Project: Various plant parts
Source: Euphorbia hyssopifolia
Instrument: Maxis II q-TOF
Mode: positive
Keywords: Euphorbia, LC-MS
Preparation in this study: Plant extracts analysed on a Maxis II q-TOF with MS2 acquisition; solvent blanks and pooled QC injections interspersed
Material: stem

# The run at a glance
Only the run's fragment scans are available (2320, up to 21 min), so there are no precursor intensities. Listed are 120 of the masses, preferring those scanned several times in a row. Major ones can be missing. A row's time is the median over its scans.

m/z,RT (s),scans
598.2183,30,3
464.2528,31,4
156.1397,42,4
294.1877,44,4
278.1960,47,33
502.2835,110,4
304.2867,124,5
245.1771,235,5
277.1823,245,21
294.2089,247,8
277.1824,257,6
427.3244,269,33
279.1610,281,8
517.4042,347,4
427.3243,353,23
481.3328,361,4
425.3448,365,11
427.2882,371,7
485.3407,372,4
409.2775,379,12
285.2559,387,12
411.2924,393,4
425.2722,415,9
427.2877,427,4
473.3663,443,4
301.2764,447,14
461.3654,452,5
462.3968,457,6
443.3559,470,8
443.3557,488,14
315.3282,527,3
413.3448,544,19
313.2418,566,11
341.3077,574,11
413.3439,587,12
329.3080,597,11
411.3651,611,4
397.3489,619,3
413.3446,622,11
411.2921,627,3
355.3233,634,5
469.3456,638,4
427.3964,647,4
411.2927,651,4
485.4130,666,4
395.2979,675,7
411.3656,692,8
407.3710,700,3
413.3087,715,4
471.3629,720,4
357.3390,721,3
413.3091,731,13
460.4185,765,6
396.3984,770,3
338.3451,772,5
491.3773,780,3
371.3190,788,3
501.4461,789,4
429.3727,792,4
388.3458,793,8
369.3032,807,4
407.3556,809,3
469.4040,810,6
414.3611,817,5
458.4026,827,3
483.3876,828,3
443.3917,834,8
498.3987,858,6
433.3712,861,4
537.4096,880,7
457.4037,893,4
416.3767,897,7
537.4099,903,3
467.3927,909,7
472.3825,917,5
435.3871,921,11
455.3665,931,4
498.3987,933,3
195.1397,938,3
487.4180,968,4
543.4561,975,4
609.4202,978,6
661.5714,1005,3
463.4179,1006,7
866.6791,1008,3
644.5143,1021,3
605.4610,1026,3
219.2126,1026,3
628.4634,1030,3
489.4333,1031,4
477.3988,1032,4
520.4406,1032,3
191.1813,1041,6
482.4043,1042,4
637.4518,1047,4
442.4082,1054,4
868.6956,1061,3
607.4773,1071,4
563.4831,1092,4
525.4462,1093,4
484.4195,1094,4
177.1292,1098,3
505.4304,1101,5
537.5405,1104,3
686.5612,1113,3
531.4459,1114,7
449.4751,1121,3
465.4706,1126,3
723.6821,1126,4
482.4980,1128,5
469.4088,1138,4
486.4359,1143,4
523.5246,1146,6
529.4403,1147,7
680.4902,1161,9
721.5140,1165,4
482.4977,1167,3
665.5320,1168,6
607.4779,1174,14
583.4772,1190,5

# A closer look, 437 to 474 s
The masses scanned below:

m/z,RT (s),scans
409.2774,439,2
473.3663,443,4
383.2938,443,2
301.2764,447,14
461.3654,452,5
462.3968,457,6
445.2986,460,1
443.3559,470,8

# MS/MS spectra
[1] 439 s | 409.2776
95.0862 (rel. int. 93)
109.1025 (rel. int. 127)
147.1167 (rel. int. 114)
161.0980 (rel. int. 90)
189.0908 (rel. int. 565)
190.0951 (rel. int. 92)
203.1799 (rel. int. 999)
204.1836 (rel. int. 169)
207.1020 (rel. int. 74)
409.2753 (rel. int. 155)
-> Level 3: related to the [M+H-H2O]+ ion of Ferutinin, CC1=CCC2(C)CCC(O)(C(C)C)C2C(OC(=O)c2ccc(O)cc2)C1, with +C5H8 (+68.0626 Da). (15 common, 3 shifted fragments) Ion formula C27H37O3+. Treat the relationship as a lead only.
Assigned peaks:
95.0862 C7H11+
189.0908 C12H13O2+
409.2753 C27H37O3+ (precursor)

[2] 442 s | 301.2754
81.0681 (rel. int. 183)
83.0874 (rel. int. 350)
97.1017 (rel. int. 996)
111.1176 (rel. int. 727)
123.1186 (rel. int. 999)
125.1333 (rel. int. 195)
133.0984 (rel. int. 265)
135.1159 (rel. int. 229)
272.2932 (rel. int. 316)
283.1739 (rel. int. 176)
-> Tentative composition C18H37O3+. Some main peaks are unassigned, so the spectrum may be mixed.

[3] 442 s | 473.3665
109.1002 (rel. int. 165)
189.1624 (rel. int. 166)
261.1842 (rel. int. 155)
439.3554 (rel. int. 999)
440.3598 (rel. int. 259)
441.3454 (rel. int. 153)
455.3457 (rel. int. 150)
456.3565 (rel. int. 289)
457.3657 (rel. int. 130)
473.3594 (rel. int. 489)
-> The ion is C30H49O4+. This scan alone may not settle the call.

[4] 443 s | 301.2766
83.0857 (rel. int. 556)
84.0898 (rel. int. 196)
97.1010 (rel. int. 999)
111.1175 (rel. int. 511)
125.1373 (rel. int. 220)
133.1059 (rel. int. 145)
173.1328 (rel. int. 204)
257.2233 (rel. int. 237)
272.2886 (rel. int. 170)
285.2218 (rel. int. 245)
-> The ion is C18H37O3+. Class: Fatty Acyls.
Possible structures for C18H36O3 [M+H]+ (probability):
2-hydroxyoctadecanoate, CCCCCCCCCCCCCCCCC(O)C(=O)O: 24%
16-hydroxy stearic acid, CCC(O)CCCCCCCCCCCCCCC(=O)O: 6%
something else: 70%
Assigned peaks:
83.0857 C6H11+
97.1010 C7H13+
111.1175 C8H15+ (loss of C10H22O3)

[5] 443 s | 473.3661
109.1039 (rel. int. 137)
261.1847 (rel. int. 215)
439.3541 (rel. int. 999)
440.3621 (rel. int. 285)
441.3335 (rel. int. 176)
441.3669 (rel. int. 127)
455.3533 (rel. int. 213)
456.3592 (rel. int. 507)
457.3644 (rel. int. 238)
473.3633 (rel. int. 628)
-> The ion is C30H49O4+. This scan alone may not settle the call.

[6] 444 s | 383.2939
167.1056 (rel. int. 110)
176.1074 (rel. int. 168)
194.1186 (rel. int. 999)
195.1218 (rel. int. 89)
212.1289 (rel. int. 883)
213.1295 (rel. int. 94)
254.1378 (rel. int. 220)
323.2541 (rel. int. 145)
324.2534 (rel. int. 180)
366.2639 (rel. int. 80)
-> Tentative composition C21H39N2O4+. This scan alone may not settle the call.
Assigned peaks:
176.1074 C11H14NO+
212.1289 C11H18NO3+ (loss of C10H21NO)
254.1378 C13H20NO4+ (loss of C8H19N)
324.2534 C19H34NO3+ (loss of C2H5NO)
366.2639 C21H36NO4+ (loss of NH3)

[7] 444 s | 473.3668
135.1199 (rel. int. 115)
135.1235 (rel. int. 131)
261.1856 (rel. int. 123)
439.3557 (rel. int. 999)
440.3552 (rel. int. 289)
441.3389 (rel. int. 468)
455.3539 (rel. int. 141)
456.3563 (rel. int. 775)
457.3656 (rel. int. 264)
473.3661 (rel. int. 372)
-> The ion is C30H49O4+. This scan alone may not settle the call.

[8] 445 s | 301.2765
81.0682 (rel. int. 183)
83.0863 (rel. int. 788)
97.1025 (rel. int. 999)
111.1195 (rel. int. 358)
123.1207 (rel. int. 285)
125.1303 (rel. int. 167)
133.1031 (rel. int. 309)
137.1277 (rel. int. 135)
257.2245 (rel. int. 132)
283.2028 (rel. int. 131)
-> Tentative composition C18H37O3+.

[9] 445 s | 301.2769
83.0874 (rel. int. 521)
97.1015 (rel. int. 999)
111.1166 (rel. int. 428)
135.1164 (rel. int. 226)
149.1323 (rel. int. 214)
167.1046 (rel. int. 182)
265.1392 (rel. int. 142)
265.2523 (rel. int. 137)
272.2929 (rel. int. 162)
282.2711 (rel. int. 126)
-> Tentative composition C18H37O3+.
Assigned peaks:
97.1015 C7H13+
111.1166 C8H15+ (loss of C10H22O3)
265.2523 C18H33O+ (loss of 2 H2O)

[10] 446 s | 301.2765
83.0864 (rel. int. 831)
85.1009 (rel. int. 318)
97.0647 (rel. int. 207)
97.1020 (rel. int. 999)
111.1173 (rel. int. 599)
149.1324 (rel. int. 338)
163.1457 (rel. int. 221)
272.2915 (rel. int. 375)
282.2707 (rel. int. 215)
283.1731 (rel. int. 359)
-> The ion is C18H37O3+. Class: Fatty Acyls.
Possible structures for C18H36O3 [M+H]+ (probability):
2-hydroxyoctadecanoate, CCCCCCCCCCCCCCCCC(O)C(=O)O: 24%
ethyl 11-hydroxyhexadecanoate, CCCCCC(O)CCCCCCCCCC(=O)OCC: 10%
7-hydroxyoctadecanoic acid, CCCCCCCCCCCC(O)CCCCCC(=O)O: 7%
8-hydroxyoctadecanoic acid, CCCCCCCCCCC(O)CCCCCCC(=O)O: 5%
something else: 54%
Assigned peaks:
83.0864 C6H11+
85.1009 C6H13+
97.0647 C6H9O+
97.1020 C7H13+
111.1173 C8H15+ (loss of C10H22O3)

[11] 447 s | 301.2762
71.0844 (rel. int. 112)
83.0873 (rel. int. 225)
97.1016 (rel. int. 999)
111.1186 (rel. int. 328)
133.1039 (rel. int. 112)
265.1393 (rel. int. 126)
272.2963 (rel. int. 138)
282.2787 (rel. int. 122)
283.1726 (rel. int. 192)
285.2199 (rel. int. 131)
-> The ion is C18H37O3+.

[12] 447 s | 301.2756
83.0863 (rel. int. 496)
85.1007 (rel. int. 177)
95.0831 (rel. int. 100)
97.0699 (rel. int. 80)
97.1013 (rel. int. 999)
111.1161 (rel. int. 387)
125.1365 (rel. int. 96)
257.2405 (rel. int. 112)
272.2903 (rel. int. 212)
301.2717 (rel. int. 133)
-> C18H37O3+; most likely C18H36O3 as [M+H]+. No structure assigned. Class: Fatty Acyls.
Assigned peaks:
83.0863 C6H11+
85.1007 C6H13+
97.1013 C7H13+
111.1161 C8H15+ (loss of C10H22O3)
301.2717 C18H37O3+ (precursor)

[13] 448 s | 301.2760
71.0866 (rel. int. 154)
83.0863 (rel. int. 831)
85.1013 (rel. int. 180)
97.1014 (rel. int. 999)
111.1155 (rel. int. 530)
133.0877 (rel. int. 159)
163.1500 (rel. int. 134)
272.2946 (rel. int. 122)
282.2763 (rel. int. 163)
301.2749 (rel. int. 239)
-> C18H37O3+; most likely C18H36O3 as [M+H]+. No structure assigned. Class: Fatty Acyls.
Possible structures for C18H36O3 [M+H]+ (probability):
2-hydroxyoctadecanoate, CCCCCCCCCCCCCCCCC(O)C(=O)O: 32%
2-hydroxyhexadecyl acetate, CCCCCCCCCCCCCCC(O)COC(C)=O: 4%
something else: 64%
Assigned peaks:
83.0863 C6H11+
85.1013 C6H13+
97.1014 C7H13+
301.2749 C18H37O3+ (precursor)

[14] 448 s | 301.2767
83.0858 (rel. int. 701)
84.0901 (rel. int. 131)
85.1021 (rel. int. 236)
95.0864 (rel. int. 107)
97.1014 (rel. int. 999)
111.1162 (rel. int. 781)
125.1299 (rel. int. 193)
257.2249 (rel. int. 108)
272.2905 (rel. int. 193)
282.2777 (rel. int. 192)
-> The ion is C18H37O3+.
Possible structures for C18H36O3 [M+H]+ (probability):
2-hydroxyoctadecanoate, CCCCCCCCCCCCCCCCC(O)C(=O)O: 25%
3-hydroxyoctadecanoate, CCCCCCCCCCCCCCCC(O)CC(=O)O: 4%
something else: 71%
Assigned peaks:
83.0858 C6H11+
85.1021 C6H13+
95.0864 C7H11+
97.1014 C7H13+
111.1162 C8H15+ (loss of C10H22O3)

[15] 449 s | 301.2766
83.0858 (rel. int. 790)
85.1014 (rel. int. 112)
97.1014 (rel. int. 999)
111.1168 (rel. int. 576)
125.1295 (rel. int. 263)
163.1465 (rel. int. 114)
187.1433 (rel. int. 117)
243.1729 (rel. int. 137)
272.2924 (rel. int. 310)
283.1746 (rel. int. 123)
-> The ion is C18H37O3+. Class: Fatty Acyls.
Assigned peaks:
83.0858 C6H11+
85.1014 C6H13+
97.1014 C7H13+
111.1168 C8H15+ (loss of C10H22O3)

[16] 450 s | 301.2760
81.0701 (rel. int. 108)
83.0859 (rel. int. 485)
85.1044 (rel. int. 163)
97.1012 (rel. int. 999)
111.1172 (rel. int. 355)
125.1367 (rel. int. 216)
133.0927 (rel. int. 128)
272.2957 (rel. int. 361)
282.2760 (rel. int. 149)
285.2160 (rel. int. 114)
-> The ion is C18H37O3+. Class: Fatty Acyls.
Assigned peaks:
81.0701 C6H9+
83.0859 C6H11+
97.1012 C7H13+
111.1172 C8H15+ (loss of C10H22O3)

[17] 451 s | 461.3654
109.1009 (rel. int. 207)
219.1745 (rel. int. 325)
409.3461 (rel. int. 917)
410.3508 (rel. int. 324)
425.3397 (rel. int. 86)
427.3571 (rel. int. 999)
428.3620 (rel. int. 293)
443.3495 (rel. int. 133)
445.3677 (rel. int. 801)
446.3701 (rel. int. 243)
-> C29H49O4+; most likely C29H48O4 as [M+H]+. No structure assigned.

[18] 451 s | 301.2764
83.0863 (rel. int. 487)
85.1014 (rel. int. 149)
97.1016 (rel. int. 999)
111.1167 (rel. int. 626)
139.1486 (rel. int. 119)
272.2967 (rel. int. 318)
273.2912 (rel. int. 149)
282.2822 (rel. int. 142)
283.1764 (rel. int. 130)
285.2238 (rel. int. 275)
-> The ion is C18H37O3+. Class: Fatty Acyls.
Possible structures for C18H36O3 [M+H]+ (probability):
2-hydroxyoctadecanoate, CCCCCCCCCCCCCCCCC(O)C(=O)O: 24%
ethyl 11-hydroxyhexadecanoate, CCCCCC(O)CCCCCCCCCC(=O)OCC: 7%
3-hydroxyoctadecanoate, CCCCCCCCCCCCCCCC(O)CC(=O)O: 6%
5-hydroxyhexadecyl acetate, CCCCCCCCCCCC(O)CCCCOC(C)=O: 6%
something else: 57%
Assigned peaks:
83.0863 C6H11+
85.1014 C6H13+
97.1016 C7H13+
111.1167 C8H15+ (loss of C10H22O3)
139.1486 C10H19+ (loss of C8H18O3)

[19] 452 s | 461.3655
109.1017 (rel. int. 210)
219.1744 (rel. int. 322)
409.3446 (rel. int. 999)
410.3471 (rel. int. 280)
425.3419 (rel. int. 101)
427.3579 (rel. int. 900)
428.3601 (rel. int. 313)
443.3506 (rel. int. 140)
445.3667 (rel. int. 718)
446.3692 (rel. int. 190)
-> C29H49O4+; most likely C29H48O4 as [M+H]+. No structure assigned.

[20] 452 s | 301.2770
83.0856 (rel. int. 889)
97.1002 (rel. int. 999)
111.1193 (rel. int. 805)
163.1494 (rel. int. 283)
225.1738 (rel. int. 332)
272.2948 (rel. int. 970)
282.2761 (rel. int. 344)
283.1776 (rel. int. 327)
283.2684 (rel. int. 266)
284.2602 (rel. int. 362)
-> Tentative composition C18H37O3+. Some main peaks are unassigned, so the spectrum may be mixed.

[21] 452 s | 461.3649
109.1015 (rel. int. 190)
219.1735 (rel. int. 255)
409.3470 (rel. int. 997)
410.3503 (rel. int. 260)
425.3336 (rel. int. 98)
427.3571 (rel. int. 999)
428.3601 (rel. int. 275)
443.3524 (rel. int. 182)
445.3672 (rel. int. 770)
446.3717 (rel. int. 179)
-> C29H49O4+; most likely C29H48O4 as [M+H]+. No structure assigned.

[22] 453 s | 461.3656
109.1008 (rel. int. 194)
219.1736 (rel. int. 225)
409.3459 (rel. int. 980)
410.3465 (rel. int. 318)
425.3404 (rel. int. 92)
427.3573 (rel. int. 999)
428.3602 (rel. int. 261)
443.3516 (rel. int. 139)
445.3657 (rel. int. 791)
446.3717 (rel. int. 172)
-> The ion is C29H49O4+.

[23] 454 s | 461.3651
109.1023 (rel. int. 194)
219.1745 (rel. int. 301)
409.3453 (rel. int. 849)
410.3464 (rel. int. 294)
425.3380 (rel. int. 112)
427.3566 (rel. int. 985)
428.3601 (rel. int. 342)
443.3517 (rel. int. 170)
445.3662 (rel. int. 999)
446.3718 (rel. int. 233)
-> C29H49O4+; most likely C29H48O4 as [M+H]+. No structure assigned.

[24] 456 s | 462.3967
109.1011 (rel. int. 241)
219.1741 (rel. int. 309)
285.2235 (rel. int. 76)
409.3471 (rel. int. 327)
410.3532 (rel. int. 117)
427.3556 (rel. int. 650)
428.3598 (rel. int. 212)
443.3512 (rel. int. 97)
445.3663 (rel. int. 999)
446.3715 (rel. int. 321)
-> C29H52NO3+; most likely C29H48O3 as [M+NH4]+. No structure assigned.
Assigned peaks:
109.1011 C8H13+
219.1741 C15H23O+
409.3471 C29H45O+ (loss of 2 H2O + NH3)
427.3556 C29H47O2+ (loss of H2O + NH3)
445.3663 C29H49O3+ (loss of NH3)

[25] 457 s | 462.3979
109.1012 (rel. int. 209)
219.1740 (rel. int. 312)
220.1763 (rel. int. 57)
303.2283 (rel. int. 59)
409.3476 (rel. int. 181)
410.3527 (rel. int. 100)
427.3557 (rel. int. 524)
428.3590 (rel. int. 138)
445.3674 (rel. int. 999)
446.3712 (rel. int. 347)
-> C29H52NO3+; most likely C29H48O3 as [M+NH4]+. No structure assigned.
Assigned peaks:
109.1012 C8H13+
219.1740 C15H23O+
409.3476 C29H45O+ (loss of 2 H2O + NH3)
427.3557 C29H47O2+ (loss of H2O + NH3)
445.3674 C29H49O3+ (loss of NH3)

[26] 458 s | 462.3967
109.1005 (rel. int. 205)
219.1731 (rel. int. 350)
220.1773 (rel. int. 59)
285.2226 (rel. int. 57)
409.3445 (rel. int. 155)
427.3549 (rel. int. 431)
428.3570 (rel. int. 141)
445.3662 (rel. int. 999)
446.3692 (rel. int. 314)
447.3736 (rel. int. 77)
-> Precursor loses NH3 to 445.3662, H2O + NH3 to 427.3549. Fragments with one fitting formula: 109.1005 C8H13+.

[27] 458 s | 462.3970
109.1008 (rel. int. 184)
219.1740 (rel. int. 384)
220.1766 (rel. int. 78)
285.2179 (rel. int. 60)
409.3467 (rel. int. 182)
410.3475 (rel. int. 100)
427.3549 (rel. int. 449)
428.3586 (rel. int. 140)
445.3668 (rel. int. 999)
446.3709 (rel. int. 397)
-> C29H52NO3+; most likely C29H48O3 as [M+NH4]+. No structure assigned.
Assigned peaks:
109.1008 C8H13+
219.1740 C15H23O+
409.3467 C29H45O+ (loss of 2 H2O + NH3)
427.3549 C29H47O2+ (loss of H2O + NH3)
445.3668 C29H49O3+ (loss of NH3)

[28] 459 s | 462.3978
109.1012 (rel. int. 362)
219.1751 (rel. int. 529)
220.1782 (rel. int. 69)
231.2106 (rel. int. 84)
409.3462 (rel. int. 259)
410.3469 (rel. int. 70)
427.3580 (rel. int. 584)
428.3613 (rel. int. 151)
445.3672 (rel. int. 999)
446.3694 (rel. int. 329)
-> C29H52NO3+; most likely C29H48O3 as [M+NH4]+. No structure assigned.
Assigned peaks:
109.1012 C8H13+
219.1751 C15H23O+
231.2106 C17H27+
409.3462 C29H45O+ (loss of 2 H2O + NH3)
427.3580 C29H47O2+ (loss of H2O + NH3)
445.3672 C29H49O3+ (loss of NH3)

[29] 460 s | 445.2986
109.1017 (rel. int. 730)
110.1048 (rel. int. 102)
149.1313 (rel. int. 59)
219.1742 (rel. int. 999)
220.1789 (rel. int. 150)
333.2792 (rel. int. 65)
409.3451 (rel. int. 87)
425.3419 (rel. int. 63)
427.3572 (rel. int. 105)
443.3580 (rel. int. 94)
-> The ion is C27H41O5+.
Assigned peaks:
109.1017 C8H13+
219.1742 C15H23O+
333.2792 C22H37O2+ (loss of C5H4O3)

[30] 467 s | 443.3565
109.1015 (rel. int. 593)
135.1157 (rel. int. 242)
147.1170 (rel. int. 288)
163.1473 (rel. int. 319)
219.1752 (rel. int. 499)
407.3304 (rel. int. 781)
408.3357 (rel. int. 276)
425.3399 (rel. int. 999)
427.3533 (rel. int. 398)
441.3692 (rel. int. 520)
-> C29H47O3+; most likely C29H46O3 as [M+H]+. No structure assigned.
Assigned peaks:
109.1015 C8H13+
219.1752 C15H23O+
407.3304 C29H43O+ (loss of 2 H2O)
425.3399 C29H45O2+ (loss of H2O)

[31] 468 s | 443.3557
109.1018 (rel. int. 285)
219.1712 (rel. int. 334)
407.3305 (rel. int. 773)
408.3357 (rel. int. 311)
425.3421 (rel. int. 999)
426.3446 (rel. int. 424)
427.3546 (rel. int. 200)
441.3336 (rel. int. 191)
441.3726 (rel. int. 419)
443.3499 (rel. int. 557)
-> The ion is C29H47O3+. This scan alone may not settle the call.

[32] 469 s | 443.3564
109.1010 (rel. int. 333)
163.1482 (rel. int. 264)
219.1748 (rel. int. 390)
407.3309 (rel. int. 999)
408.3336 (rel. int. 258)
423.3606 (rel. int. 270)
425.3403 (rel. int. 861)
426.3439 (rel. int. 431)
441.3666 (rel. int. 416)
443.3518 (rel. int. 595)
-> The ion is C29H47O3+. This scan alone may not settle the call.

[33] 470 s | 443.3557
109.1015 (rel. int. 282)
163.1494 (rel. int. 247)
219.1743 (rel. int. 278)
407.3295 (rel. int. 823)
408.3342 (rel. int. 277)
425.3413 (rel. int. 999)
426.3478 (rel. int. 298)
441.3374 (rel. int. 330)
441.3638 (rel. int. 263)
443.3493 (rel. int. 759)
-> C29H47O3+; most likely C29H46O3 as [M+H]+. No structure assigned.
Assigned peaks:
109.1015 C8H13+
219.1743 C15H23O+
407.3295 C29H43O+ (loss of 2 H2O)
425.3413 C29H45O2+ (loss of H2O)
426.3478 C29H46O2+•
443.3493 C29H47O3+ (precursor)

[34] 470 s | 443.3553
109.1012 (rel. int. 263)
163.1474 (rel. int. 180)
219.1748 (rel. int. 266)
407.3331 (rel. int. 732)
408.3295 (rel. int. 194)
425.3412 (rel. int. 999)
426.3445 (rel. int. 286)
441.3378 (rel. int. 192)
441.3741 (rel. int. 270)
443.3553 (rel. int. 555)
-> Precursor loses H2O to 425.3412. Fragments with one fitting formula: 109.1012 C8H13+.

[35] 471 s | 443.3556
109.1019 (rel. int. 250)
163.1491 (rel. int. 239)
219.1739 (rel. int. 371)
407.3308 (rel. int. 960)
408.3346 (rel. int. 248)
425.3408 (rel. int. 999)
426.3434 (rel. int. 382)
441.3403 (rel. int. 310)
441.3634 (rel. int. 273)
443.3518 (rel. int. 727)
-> C29H47O3+; most likely C29H46O3 as [M+H]+. No structure assigned. This scan alone may not settle the call.
Assigned peaks:
109.1019 C8H13+
219.1739 C15H23O+
407.3308 C29H43O+ (loss of 2 H2O)
425.3408 C29H45O2+ (loss of H2O)
443.3518 C29H47O3+ (precursor)

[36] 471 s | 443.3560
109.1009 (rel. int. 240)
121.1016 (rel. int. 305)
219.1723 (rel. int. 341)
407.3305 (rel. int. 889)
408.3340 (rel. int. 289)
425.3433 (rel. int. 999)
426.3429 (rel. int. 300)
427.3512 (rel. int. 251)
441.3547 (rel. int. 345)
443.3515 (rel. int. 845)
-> The ion is C29H47O3+. This scan alone may not settle the call.

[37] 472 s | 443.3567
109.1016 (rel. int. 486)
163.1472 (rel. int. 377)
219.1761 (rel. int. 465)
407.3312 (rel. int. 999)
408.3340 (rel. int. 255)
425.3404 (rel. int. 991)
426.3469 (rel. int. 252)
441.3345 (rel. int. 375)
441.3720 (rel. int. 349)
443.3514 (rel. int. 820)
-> C29H47O3+; most likely C29H46O3 as [M+H]+. No structure assigned.
Assigned peaks:
109.1016 C8H13+
407.3312 C29H43O+ (loss of 2 H2O)
425.3404 C29H45O2+ (loss of H2O)
443.3514 C29H47O3+ (precursor)

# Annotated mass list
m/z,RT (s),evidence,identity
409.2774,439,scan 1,C27H37O3+
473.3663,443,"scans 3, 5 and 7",probably C30H49O4+
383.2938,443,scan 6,tentatively C21H39N2O4+
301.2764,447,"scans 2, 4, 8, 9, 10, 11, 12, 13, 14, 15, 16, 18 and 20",probably C18H36O3 [M+H]+
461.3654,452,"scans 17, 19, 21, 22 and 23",probably C29H48O4 [M+H]+
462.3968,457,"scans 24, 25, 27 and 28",probably C29H48O3 [M+NH4]+
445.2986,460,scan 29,C27H41O5+
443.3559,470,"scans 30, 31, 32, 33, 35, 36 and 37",probably C29H46O3 [M+H]+